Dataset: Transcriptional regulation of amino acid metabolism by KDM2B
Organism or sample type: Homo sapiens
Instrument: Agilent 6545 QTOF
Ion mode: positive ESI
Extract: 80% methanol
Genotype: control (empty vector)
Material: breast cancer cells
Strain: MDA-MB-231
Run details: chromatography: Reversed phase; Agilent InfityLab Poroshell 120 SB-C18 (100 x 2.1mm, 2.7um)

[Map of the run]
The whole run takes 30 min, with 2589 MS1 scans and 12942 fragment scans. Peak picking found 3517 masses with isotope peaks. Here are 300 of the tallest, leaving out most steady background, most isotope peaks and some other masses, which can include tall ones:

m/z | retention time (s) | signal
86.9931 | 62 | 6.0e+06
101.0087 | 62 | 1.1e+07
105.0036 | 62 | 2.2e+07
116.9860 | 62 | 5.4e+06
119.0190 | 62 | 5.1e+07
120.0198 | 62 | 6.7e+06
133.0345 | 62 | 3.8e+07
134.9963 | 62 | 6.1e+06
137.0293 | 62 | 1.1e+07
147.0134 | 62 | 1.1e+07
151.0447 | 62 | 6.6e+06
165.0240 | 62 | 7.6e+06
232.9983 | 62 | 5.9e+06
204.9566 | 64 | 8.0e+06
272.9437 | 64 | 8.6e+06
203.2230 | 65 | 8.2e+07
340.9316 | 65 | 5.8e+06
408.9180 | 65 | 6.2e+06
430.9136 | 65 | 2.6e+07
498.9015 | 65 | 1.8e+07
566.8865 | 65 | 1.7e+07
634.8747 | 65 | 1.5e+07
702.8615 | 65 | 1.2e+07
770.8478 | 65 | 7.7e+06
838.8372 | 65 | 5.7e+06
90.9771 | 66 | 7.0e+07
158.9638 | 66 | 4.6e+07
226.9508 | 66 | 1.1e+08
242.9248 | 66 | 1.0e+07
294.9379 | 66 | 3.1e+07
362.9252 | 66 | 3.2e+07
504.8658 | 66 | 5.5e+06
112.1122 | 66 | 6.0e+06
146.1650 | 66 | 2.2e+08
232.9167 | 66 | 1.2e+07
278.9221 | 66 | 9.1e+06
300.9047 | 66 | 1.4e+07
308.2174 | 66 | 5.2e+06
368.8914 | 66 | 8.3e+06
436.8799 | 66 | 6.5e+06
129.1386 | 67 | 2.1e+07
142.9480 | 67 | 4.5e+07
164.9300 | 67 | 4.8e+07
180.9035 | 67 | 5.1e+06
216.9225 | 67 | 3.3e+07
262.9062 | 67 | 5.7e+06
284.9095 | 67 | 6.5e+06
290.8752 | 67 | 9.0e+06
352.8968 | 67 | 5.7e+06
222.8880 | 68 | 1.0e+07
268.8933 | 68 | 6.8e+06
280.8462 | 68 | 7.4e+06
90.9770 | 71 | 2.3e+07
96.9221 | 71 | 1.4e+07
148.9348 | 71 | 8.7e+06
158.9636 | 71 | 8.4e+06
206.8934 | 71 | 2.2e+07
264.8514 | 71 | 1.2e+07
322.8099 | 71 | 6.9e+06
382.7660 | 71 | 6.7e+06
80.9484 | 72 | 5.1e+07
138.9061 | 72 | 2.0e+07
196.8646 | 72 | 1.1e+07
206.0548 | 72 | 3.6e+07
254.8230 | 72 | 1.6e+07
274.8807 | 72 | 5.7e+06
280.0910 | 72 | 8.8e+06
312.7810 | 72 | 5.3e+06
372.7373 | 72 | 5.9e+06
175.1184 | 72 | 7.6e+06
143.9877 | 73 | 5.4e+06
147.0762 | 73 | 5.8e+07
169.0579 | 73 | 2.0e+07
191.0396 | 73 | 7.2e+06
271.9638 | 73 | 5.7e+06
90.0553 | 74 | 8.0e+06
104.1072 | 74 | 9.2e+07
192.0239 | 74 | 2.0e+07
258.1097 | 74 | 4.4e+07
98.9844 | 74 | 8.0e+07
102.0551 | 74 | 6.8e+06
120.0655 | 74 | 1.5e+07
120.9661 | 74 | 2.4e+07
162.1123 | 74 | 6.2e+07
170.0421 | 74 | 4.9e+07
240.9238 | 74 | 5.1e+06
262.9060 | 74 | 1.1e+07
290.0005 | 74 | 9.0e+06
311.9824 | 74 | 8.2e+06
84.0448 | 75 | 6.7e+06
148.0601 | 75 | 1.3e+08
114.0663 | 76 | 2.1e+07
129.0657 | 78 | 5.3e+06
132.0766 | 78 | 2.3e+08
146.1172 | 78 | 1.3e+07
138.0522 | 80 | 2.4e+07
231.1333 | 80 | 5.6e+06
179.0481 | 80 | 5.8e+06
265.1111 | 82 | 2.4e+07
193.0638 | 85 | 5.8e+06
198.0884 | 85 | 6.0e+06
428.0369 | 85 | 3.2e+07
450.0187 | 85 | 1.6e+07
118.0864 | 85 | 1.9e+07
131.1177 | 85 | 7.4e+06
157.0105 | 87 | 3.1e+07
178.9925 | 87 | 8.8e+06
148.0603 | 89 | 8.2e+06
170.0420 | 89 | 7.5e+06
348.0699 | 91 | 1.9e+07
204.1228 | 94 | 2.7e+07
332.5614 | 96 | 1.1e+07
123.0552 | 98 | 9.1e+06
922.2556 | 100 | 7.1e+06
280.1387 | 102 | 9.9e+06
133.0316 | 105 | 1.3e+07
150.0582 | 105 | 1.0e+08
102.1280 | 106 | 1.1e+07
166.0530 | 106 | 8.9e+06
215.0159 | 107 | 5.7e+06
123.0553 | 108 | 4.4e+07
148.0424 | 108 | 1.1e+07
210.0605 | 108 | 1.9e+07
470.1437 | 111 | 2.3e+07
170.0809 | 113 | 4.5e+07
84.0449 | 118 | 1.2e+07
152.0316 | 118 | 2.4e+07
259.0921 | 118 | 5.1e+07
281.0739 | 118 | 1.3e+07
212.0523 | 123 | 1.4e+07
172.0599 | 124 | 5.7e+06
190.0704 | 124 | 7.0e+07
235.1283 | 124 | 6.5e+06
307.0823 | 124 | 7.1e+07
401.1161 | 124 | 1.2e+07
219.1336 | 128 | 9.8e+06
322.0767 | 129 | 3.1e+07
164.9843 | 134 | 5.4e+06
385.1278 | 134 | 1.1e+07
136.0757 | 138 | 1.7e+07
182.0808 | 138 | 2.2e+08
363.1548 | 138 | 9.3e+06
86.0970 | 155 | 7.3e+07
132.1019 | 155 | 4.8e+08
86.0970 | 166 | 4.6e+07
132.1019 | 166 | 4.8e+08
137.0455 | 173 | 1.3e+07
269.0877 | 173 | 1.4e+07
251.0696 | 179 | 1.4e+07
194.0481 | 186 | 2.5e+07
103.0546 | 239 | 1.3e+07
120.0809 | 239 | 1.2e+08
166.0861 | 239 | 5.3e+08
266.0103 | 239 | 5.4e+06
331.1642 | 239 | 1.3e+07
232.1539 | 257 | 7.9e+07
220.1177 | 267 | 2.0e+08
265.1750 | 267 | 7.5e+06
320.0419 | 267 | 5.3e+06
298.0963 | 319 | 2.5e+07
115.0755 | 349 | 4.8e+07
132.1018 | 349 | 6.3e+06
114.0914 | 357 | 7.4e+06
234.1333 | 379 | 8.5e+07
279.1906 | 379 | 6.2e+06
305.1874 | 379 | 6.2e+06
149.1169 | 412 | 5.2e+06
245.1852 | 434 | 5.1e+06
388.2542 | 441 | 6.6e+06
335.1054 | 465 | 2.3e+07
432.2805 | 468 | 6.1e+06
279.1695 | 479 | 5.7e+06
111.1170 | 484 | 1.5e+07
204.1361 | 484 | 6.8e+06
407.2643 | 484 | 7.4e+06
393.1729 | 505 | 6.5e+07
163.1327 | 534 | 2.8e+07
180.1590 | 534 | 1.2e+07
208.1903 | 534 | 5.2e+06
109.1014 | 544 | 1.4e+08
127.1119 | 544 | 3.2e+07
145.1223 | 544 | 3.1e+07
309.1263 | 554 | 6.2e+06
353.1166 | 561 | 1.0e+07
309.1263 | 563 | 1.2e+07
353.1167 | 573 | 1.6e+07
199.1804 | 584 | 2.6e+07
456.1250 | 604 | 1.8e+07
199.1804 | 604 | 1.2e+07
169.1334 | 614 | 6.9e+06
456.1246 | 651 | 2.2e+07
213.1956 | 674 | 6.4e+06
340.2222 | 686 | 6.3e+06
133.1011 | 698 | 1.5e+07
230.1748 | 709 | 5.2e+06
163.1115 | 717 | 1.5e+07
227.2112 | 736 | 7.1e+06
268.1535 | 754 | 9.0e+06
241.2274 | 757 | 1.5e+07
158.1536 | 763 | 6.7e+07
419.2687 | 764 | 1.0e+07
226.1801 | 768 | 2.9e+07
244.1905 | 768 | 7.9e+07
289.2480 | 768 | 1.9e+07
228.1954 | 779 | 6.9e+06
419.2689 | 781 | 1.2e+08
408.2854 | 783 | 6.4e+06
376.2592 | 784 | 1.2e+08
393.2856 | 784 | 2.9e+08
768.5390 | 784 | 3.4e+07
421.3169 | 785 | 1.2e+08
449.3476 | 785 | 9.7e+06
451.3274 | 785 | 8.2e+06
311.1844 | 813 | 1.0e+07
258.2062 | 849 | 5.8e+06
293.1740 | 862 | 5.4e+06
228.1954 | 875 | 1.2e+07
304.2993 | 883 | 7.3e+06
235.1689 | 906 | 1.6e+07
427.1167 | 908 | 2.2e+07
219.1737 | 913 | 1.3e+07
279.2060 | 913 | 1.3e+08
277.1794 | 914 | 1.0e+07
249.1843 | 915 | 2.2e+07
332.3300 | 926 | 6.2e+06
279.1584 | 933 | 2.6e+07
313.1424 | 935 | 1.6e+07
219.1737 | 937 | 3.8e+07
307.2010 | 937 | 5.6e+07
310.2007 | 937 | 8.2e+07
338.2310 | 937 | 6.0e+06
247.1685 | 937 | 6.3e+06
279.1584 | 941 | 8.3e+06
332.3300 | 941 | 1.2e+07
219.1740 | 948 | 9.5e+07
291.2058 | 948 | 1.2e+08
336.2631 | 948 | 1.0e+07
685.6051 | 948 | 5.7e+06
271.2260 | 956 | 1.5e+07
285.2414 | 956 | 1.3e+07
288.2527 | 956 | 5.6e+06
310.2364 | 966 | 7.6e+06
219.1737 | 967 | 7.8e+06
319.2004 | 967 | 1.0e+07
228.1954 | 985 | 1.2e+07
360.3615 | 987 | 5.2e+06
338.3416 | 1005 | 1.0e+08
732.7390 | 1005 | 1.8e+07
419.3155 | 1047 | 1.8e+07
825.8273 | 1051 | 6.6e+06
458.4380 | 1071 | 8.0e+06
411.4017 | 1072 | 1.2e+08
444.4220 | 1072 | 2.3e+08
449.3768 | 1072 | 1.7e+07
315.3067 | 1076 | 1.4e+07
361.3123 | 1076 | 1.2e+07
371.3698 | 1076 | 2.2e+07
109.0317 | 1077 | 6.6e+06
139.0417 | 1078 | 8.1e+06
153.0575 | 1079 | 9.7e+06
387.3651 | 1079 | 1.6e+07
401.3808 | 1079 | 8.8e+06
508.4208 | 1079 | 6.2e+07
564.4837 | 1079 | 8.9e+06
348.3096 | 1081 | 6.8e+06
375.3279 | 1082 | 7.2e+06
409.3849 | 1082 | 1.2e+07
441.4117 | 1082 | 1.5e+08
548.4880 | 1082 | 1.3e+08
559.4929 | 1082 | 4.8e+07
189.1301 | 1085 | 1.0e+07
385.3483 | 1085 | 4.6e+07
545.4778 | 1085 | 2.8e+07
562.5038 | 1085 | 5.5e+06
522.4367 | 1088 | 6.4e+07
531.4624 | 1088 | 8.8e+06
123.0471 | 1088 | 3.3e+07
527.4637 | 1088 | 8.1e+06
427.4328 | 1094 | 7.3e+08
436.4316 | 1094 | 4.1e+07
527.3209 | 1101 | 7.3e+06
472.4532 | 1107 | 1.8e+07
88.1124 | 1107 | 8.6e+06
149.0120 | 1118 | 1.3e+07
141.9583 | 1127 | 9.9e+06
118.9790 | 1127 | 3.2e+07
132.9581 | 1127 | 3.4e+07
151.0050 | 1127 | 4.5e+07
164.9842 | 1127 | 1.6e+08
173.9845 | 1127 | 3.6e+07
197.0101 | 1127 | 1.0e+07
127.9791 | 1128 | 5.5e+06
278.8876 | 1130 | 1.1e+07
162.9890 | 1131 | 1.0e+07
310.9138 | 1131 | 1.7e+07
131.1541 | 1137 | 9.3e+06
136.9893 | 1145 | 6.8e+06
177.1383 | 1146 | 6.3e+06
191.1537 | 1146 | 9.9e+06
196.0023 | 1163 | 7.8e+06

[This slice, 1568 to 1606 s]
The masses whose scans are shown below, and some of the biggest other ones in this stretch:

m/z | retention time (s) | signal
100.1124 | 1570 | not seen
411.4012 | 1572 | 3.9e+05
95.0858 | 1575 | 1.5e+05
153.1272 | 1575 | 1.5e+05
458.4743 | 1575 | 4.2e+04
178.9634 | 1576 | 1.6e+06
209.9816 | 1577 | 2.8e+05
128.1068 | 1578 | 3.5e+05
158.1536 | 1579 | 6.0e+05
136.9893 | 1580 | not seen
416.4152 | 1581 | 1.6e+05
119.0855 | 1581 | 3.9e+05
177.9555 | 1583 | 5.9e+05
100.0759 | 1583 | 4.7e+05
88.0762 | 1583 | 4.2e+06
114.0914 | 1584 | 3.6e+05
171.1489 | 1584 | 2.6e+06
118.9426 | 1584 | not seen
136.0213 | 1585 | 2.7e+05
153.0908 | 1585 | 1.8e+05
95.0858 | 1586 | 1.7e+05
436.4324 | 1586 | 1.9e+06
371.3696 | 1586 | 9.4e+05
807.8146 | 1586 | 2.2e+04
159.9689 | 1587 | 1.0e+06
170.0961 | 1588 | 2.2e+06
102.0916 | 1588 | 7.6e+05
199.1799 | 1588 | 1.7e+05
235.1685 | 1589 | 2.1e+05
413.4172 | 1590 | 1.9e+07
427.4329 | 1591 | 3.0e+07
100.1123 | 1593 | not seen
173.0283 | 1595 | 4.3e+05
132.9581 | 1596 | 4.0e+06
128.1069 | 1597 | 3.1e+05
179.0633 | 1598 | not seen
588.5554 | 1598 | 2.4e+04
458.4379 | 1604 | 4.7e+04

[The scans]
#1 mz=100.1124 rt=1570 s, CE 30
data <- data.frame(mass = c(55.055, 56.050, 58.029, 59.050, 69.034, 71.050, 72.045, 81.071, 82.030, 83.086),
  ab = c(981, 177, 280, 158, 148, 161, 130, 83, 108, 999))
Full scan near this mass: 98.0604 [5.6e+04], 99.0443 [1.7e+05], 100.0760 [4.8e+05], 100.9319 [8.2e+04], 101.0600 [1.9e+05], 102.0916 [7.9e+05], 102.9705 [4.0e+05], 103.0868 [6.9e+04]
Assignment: Fragment formulas: 83.086 C6H11+, 56.050 C3H6N+, 55.055 C4H7+. Likely formula C6H13N ([M+H]+, ion C6H14N+).
Ranked candidates for C6H13N [M+H]+:
- Cyclohexylamine, NC1CCCCC1: 0.43
- not listed: 0.57

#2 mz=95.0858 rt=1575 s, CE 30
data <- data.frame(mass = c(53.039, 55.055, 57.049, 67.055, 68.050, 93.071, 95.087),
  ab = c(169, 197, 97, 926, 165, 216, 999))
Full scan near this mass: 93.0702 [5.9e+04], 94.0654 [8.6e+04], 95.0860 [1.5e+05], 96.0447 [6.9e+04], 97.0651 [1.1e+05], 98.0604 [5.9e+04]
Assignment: Fragments: 67.055 C5H7+, 55.055 C4H7+, 53.039 C4H5+. Ion formula C7H11+; adduct and structure open.

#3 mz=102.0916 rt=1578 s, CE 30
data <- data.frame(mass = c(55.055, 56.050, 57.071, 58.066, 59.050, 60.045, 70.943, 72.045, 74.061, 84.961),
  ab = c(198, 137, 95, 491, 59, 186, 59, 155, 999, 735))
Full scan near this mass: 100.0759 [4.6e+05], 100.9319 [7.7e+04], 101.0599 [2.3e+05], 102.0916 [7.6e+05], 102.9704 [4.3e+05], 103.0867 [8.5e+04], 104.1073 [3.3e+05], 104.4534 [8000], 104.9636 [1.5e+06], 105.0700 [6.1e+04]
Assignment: Ion formula C5H12NO+; adduct and structure open.

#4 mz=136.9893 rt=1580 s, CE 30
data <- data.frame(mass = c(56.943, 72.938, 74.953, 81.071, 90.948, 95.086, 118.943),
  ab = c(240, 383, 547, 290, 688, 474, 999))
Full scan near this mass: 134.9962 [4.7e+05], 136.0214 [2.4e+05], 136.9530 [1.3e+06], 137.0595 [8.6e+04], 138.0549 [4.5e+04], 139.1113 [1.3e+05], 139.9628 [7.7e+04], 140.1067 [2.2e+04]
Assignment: Likely inorganic or metal-containing ion.

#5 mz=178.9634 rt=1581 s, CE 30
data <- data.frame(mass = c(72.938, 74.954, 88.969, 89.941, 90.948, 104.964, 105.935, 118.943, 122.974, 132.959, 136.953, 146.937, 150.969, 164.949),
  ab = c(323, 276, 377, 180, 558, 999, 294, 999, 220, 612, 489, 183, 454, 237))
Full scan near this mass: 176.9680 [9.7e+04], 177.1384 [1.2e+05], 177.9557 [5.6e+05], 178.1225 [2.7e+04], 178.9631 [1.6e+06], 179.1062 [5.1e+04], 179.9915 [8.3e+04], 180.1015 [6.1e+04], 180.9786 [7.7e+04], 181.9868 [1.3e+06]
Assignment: Likely inorganic or metal-containing ion.

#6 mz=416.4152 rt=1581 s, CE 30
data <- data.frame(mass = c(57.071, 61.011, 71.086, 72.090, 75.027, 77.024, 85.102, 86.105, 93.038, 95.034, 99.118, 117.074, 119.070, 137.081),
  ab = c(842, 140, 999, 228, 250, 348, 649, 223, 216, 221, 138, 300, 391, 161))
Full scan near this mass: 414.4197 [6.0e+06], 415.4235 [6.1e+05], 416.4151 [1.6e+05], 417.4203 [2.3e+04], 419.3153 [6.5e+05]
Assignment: Small ions: 119.070 C5H11O3+, 99.118 C7H15+, 85.102 C6H13+, 77.024 C2H5O3+, 71.086 C5H11+.

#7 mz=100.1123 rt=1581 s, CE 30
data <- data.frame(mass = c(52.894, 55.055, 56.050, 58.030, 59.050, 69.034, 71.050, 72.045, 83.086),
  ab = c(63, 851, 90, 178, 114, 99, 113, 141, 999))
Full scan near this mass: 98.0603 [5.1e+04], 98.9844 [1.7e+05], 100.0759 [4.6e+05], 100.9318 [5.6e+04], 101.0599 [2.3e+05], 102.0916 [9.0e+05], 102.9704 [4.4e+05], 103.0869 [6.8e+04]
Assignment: Assigned product ions: 83.086 C6H11+, 55.055 C4H7+. Ion formula C6H14N+; adduct and structure open.

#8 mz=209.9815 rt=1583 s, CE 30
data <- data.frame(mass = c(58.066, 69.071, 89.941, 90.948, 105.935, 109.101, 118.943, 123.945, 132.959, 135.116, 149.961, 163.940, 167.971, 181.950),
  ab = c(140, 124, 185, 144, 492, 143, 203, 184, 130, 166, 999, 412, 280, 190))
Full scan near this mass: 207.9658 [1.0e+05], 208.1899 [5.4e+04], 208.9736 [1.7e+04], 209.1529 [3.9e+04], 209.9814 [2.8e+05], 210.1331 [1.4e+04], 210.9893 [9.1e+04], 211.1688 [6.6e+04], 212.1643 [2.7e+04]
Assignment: Likely inorganic or metal-containing ion.

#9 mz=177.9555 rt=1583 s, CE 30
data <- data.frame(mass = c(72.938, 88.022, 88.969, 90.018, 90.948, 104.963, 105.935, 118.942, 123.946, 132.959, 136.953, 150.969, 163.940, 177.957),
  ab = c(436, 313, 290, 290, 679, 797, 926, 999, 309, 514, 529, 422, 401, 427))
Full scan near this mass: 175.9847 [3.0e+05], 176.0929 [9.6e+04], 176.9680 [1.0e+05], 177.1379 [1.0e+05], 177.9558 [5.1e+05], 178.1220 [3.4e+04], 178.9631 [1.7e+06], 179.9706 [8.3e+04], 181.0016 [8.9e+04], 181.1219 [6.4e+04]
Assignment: Likely inorganic or metal-containing ion.

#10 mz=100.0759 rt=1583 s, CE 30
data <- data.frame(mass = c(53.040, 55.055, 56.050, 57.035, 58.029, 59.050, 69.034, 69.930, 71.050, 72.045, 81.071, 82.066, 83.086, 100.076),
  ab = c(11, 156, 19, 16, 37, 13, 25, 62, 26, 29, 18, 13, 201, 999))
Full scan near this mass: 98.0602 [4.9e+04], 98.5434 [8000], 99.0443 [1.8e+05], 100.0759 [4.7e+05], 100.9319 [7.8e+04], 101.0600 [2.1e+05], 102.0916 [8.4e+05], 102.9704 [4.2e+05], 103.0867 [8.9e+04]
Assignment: Neutral losses: C2H4 to 72.045, CH5N to 69.034, C3H6 to 58.029, CH3NO to 55.055. Ion formula C5H10NO+; adduct and structure open. This scan alone may not settle the call.

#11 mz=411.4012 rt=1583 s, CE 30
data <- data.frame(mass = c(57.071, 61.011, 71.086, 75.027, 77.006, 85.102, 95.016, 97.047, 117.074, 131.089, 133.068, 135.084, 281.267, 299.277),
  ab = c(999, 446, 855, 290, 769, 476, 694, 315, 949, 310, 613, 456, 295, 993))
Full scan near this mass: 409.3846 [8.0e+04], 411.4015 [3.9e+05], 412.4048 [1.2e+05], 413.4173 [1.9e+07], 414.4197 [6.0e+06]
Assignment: Small ions: 85.102 C6H13+, 57.071 C4H9+.

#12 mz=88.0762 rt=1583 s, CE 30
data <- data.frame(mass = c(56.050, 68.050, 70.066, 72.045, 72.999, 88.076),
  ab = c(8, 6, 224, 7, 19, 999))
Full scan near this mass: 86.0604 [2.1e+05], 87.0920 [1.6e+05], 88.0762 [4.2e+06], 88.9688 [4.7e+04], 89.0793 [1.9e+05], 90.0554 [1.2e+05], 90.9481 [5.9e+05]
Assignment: Neutral losses: H2O to 70.066. Ion formula C4H10NO+; adduct and structure open.
Ranked candidates:
- Diethanolamine, OCCNCCO as [M+H-H2O]+: 0.28
- 1,2-dimethylaziridin-2-ol, CN1CC1(C)O as [M+H]+: 0.05
- 2-(1-Aziridinyl)ethanol, OCCN1CC1 as [M+H]+: 0.04
- not listed: 0.63

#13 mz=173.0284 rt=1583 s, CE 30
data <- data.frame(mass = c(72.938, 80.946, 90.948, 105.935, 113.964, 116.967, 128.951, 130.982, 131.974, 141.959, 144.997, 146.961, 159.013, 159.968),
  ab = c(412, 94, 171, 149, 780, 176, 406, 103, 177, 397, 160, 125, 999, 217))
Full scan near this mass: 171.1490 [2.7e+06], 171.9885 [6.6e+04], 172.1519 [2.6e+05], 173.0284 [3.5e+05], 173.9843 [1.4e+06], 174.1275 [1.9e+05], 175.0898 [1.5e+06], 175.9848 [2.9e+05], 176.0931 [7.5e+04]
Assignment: Likely inorganic or metal-containing ion.

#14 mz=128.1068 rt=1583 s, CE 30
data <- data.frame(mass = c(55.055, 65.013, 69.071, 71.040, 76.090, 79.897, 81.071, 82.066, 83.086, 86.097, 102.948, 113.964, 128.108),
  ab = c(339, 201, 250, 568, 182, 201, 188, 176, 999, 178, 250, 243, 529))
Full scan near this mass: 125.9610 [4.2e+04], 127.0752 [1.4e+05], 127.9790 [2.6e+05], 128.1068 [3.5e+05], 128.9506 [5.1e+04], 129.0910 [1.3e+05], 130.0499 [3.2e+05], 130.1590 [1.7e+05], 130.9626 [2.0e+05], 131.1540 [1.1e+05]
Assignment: Neutral losses: C2H2O to 86.097, CH3NO to 83.086, C2H6O to 82.066. Likely formula C7H13NO ([M+H]+, ion C7H14NO+).
Ranked candidates for C7H13NO [M+H]+:
- Cyclohexanecarboxamide, NC(=O)C1CCCCC1: 0.36
- N-Cyclohexylformamide, O=CNC1CCCCC1: 0.11
- 3,4-dimethylpent-2-enamide, CC(=CC(N)=O)C(C)C: 0.06
- not listed: 0.47

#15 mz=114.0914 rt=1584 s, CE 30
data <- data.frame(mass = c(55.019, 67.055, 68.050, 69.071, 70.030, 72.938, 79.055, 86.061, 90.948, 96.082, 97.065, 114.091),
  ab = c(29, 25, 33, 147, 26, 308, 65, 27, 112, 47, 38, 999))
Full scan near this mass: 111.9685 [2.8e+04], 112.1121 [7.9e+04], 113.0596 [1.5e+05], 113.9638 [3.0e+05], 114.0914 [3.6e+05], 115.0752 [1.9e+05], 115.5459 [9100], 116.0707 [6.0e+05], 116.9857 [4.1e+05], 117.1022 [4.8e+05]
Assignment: Neutral losses: NH3 to 97.065, H2O to 96.082, H2O + NH3 to 79.055, CH3NO to 69.071. Ion formula C6H12NO+; adduct and structure open.

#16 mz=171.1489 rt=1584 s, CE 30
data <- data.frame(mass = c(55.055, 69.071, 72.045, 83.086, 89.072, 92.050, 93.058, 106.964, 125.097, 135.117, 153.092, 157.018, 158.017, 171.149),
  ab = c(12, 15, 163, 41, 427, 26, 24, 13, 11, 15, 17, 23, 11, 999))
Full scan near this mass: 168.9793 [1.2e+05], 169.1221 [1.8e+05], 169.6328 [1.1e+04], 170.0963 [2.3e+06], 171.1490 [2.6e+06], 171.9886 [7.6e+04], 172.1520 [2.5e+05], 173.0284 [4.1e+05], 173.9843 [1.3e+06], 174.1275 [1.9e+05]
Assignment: [M+H]+ of C9H18N2O; best candidate, uncertain: 3-Cyclohexyl-1,1-dimethylurea, CN(C)C(=O)NC1CCCCC1.
Ranked candidates for C9H18N2O [M+H]+:
- 3-Cyclohexyl-1,1-dimethylurea, CN(C)C(=O)NC1CCCCC1: 0.64
- not listed: 0.36

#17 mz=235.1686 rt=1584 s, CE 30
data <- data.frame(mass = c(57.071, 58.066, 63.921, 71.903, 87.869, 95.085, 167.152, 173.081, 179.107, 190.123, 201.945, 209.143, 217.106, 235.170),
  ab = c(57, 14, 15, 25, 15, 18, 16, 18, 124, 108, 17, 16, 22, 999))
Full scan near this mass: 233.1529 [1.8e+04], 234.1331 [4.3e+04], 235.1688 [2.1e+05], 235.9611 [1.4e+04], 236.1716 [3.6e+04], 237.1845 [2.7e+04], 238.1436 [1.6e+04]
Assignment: Neutral losses: C4H8 to 179.107. Peaks explained: 179.107 C11H15O2+, 95.085 C7H11+, 57.071 C4H9+. Ion formula C15H23O2+; adduct and structure open.

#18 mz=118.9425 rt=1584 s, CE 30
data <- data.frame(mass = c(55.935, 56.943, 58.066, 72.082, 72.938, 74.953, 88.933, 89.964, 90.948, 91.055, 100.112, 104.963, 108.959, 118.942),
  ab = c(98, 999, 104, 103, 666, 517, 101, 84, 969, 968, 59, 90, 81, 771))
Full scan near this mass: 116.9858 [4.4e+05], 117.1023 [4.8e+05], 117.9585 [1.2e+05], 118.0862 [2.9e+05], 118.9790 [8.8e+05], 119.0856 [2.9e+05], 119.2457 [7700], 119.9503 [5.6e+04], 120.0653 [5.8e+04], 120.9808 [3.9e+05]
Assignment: Reads as iron adduct ion (FeCH3O3+).

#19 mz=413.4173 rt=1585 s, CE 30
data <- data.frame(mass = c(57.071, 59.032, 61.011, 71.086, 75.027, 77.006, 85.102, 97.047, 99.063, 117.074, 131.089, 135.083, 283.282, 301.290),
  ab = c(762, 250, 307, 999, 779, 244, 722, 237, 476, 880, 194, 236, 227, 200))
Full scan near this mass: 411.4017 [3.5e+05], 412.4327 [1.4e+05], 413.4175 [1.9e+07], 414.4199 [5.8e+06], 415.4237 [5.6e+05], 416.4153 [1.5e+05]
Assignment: Small ions: 85.102 C6H13+, 71.086 C5H11+.

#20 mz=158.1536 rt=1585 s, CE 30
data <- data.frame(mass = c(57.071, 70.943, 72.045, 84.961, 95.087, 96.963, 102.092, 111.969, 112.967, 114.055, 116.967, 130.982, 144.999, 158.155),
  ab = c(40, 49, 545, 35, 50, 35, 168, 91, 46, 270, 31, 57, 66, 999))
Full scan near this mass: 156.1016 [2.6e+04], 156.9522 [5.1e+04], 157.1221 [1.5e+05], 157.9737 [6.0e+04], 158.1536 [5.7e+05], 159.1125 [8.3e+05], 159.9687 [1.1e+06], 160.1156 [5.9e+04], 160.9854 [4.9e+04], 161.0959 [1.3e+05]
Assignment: Neutral losses: C4H8 to 102.092. Peaks explained: 102.092 C5H12NO+, 72.045 C3H6NO+. Likely formula C9H19NO ([M+H]+, ion C9H20NO+).

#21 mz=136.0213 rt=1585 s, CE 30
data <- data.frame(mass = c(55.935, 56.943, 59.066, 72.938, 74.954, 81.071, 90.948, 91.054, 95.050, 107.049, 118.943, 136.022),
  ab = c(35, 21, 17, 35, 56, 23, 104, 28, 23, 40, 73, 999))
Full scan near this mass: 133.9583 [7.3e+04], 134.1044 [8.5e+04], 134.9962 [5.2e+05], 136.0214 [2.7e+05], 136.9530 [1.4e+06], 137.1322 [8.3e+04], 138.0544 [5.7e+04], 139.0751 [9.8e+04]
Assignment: Unassigned.

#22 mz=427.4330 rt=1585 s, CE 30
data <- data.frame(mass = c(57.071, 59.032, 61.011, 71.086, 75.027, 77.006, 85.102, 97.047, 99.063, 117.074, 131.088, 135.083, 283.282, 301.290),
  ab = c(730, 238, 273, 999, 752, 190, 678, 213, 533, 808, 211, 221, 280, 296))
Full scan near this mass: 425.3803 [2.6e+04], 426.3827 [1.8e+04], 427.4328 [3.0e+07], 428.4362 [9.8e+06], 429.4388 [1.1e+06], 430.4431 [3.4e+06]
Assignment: Small ions: 85.102 C6H13+, 71.086 C5H11+.

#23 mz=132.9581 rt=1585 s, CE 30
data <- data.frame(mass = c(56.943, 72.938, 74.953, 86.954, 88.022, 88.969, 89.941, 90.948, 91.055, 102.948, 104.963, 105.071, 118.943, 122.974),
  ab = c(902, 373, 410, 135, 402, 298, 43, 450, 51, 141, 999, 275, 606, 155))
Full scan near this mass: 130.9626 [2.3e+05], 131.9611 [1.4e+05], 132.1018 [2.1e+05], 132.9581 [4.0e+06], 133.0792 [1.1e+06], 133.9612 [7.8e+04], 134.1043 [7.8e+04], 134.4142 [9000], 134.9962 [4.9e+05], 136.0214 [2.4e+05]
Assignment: Likely inorganic or metal-containing ion.

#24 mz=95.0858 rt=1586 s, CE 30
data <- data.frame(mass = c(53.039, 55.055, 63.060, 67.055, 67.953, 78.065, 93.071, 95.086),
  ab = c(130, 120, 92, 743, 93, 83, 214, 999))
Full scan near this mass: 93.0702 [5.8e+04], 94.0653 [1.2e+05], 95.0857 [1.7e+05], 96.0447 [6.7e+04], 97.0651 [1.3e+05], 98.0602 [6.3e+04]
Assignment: Peaks explained: 67.055 C5H7+, 55.055 C4H7+, 53.039 C4H5+. Ion formula C7H11+; adduct and structure open.

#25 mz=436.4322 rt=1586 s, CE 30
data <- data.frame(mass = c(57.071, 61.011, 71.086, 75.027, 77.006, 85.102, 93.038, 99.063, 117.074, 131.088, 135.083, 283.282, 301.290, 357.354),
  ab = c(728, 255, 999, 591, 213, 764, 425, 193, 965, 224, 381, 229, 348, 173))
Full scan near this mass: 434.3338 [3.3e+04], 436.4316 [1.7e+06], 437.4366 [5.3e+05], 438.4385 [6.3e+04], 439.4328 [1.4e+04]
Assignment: Small ions: 85.102 C6H13+.

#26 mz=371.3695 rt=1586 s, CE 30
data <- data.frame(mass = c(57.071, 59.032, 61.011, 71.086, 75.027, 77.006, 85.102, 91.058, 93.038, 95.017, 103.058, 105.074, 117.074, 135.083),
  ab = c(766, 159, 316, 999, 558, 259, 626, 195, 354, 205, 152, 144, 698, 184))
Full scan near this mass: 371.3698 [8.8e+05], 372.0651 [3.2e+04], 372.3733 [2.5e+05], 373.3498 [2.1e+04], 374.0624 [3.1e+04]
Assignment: Small ions: 85.102 C6H13+, 71.086 C5H11+.

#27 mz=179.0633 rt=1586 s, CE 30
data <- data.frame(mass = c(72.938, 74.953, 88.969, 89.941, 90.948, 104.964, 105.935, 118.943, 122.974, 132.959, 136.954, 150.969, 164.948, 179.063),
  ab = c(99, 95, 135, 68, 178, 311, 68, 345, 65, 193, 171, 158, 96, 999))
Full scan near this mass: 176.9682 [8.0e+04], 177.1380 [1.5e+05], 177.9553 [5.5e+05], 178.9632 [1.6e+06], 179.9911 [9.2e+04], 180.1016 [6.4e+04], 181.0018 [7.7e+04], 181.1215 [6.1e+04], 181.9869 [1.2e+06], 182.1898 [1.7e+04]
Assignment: Likely inorganic or metal-containing ion.

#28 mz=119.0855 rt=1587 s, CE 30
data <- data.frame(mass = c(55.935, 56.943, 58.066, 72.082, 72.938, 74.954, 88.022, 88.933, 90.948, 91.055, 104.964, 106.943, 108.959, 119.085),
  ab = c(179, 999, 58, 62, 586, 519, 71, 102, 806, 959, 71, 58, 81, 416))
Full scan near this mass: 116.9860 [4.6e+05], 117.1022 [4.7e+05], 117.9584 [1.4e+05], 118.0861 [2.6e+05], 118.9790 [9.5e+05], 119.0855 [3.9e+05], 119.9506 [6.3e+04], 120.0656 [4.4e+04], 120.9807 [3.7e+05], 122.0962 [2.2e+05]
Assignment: Neutral losses: C2H4 to 91.055. Ion formula C9H11+; adduct and structure open. May be an in-source fragment. Much of the strong signal is not assigned to this ion. The spectrum may be mixed.

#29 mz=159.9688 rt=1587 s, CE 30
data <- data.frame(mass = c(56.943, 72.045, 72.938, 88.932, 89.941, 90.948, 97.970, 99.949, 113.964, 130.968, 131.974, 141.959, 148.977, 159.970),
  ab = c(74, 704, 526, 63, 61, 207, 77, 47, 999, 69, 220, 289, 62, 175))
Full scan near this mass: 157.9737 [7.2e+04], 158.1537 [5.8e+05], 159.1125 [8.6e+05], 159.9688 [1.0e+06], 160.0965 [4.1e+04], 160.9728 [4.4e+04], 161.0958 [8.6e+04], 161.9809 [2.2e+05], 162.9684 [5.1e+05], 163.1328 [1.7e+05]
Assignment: Likely inorganic or metal-containing ion.

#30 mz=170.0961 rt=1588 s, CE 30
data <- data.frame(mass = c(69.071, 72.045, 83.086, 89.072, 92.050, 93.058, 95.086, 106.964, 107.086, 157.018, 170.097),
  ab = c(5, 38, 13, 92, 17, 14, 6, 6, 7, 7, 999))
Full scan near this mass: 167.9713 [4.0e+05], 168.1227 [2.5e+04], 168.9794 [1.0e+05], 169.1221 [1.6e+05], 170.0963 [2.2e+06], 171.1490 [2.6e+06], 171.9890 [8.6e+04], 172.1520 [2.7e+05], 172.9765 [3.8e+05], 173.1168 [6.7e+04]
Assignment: Neutral losses: C6H6 to 92.050. Ion formula C12H12N+; adduct and structure open.

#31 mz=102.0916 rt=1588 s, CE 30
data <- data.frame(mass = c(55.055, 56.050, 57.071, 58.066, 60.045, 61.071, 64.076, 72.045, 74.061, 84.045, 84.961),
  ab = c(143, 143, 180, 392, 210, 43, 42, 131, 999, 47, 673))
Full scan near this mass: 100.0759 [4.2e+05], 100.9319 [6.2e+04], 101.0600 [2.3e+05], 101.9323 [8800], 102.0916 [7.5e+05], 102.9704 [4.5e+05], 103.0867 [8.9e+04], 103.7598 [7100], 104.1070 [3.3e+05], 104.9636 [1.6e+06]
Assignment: Ion formula C5H12NO+; adduct and structure open.

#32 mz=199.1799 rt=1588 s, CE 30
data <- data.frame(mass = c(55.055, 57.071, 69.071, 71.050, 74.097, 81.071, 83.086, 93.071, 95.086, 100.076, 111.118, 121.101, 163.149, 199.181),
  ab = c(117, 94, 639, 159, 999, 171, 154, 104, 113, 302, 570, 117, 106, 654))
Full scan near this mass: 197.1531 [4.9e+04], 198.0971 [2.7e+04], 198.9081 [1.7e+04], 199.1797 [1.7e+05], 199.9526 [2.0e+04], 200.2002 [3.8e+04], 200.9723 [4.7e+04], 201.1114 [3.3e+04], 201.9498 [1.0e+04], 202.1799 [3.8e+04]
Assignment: Fragments: 74.097 C4H12N+, 69.071 C5H9+. Likely formula C11H22N2O ([M+H]+, ion C11H23N2O+). Class: Organic carbonic acids and derivatives.
Ranked candidates for C11H22N2O [M+H]+:
- 3-cyclohexyl-1,1-diethylurea, CCN(CC)C(=O)NC1CCCCC1: 0.26
- not listed: 0.74

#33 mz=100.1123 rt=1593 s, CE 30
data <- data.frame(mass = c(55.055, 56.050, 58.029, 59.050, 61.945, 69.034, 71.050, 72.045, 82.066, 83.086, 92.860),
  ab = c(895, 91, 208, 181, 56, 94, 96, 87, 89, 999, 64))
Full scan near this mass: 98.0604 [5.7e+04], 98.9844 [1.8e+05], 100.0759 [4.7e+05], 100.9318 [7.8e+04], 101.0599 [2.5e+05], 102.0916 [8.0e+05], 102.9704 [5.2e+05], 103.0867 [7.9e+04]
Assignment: Ion formula C6H14N+; adduct and structure open.

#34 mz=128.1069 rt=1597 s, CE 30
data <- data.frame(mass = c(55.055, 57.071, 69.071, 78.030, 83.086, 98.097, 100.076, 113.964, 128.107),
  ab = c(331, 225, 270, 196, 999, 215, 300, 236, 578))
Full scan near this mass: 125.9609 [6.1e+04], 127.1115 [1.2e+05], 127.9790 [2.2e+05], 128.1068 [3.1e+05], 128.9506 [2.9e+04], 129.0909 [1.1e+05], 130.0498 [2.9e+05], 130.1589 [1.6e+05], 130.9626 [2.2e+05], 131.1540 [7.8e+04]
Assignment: Ion formula C7H14NO+; adduct and structure open.
Ranked candidates for C7H13NO [M+H]+:
- N-Cyclohexylformamide, O=CNC1CCCCC1: 0.11
- 2-hydroxyheptanenitrile, CCCCCC(O)C#N: 0.04
- not listed: 0.85

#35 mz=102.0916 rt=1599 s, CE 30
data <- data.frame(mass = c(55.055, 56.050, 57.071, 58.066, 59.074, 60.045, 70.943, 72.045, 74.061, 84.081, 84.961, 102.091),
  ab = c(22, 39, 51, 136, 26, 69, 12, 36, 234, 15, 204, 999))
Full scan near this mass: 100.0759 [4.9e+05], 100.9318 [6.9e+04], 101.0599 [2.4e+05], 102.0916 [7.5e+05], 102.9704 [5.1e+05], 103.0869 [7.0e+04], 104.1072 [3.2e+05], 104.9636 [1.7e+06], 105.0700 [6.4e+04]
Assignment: Ion formula C5H12NO+; adduct and structure open.

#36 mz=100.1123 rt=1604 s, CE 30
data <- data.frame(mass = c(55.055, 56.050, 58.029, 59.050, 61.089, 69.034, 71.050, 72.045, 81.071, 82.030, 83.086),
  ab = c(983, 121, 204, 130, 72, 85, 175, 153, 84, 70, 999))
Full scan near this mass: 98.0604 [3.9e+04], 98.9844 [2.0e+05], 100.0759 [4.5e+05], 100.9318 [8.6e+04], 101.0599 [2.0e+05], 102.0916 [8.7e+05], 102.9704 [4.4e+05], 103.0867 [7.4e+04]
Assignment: Fragment formulas: 83.086 C6H11+, 56.050 C3H6N+, 55.055 C4H7+. Likely formula C6H13N ([M+H]+, ion C6H14N+).
Ranked candidates for C6H13N [M+H]+:
- Cyclohexylamine, NC1CCCCC1: 0.43
- not listed: 0.57

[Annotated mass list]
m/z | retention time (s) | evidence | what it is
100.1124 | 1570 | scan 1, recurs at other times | probably C6H13N [M+H]+ (not in the survey scan, so doubtful) (perhaps background, or a peak's tail)
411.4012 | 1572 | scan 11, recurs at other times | no label (perhaps background, or a peak's tail)
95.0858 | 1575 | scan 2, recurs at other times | C7H11+ (perhaps background, or a peak's tail)
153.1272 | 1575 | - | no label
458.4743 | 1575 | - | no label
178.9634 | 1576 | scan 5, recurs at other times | probably an inorganic or metal-containing ion (perhaps background, or a peak's tail)
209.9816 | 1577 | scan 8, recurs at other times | probably an inorganic or metal-containing ion (perhaps background, or a peak's tail)
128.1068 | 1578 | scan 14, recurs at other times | probably C7H13NO [M+H]+ (perhaps background, or a peak's tail)
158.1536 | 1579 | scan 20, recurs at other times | probably C9H19NO [M+H]+ (perhaps background, or a peak's tail)
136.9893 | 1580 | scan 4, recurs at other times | probably an inorganic or metal-containing ion (not in the survey scan, so doubtful) (perhaps background, or a peak's tail)
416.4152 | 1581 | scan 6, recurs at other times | no label (perhaps background, or a peak's tail)
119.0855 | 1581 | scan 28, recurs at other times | probably C9H11+ (the spectrum may be mixed) (perhaps background, or a peak's tail)
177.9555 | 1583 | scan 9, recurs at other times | probably an inorganic or metal-containing ion (perhaps background, or a peak's tail)
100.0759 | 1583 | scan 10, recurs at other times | probably C5H10NO+ (perhaps background, or a peak's tail)
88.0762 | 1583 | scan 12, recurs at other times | C4H10NO+ (perhaps background, or a peak's tail)
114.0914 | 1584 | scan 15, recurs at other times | probably C6H12NO+ (perhaps background, or a peak's tail)
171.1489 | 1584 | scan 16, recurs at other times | tentatively 3-Cyclohexyl-1,1-dimethylurea, C9H18N2O [M+H]+ (perhaps background, or a peak's tail)
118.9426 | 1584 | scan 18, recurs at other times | probably an iron adduct ion (not in the survey scan, so doubtful) (perhaps background, or a peak's tail)
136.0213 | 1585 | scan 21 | no label
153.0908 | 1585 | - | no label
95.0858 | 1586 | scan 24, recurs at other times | C7H11+ (perhaps background, or a peak's tail)
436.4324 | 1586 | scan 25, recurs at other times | no label (perhaps background, or a peak's tail)
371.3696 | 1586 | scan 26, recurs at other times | no label (perhaps background, or a peak's tail)
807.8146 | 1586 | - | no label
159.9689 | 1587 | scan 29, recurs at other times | probably an inorganic or metal-containing ion (perhaps background, or a peak's tail)
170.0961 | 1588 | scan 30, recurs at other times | probably C12H12N+ (perhaps background, or a peak's tail)
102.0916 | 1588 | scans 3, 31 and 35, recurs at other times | C5H12NO+ (perhaps background, or a peak's tail)
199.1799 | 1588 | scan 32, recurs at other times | probably C11H22N2O [M+H]+ (perhaps background, or a peak's tail)
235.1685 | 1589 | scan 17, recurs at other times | probably C15H23O2+ (perhaps background, or a peak's tail)
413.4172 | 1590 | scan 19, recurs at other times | no label (perhaps background, or a peak's tail)
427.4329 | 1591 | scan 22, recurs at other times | no label (perhaps background, or a peak's tail)
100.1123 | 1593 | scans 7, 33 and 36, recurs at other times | probably C6H13N [M+H]+ (not in the survey scan, so doubtful) (perhaps background, or a peak's tail)
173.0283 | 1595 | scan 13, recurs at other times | probably an inorganic or metal-containing ion (perhaps background, or a peak's tail)
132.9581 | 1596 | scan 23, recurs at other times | probably an inorganic or metal-containing ion (perhaps background, or a peak's tail)
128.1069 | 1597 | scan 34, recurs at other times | C7H14NO+ (perhaps background, or a peak's tail)
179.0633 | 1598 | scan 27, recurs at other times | probably an inorganic or metal-containing ion (not in the survey scan, so doubtful) (perhaps background, or a peak's tail)
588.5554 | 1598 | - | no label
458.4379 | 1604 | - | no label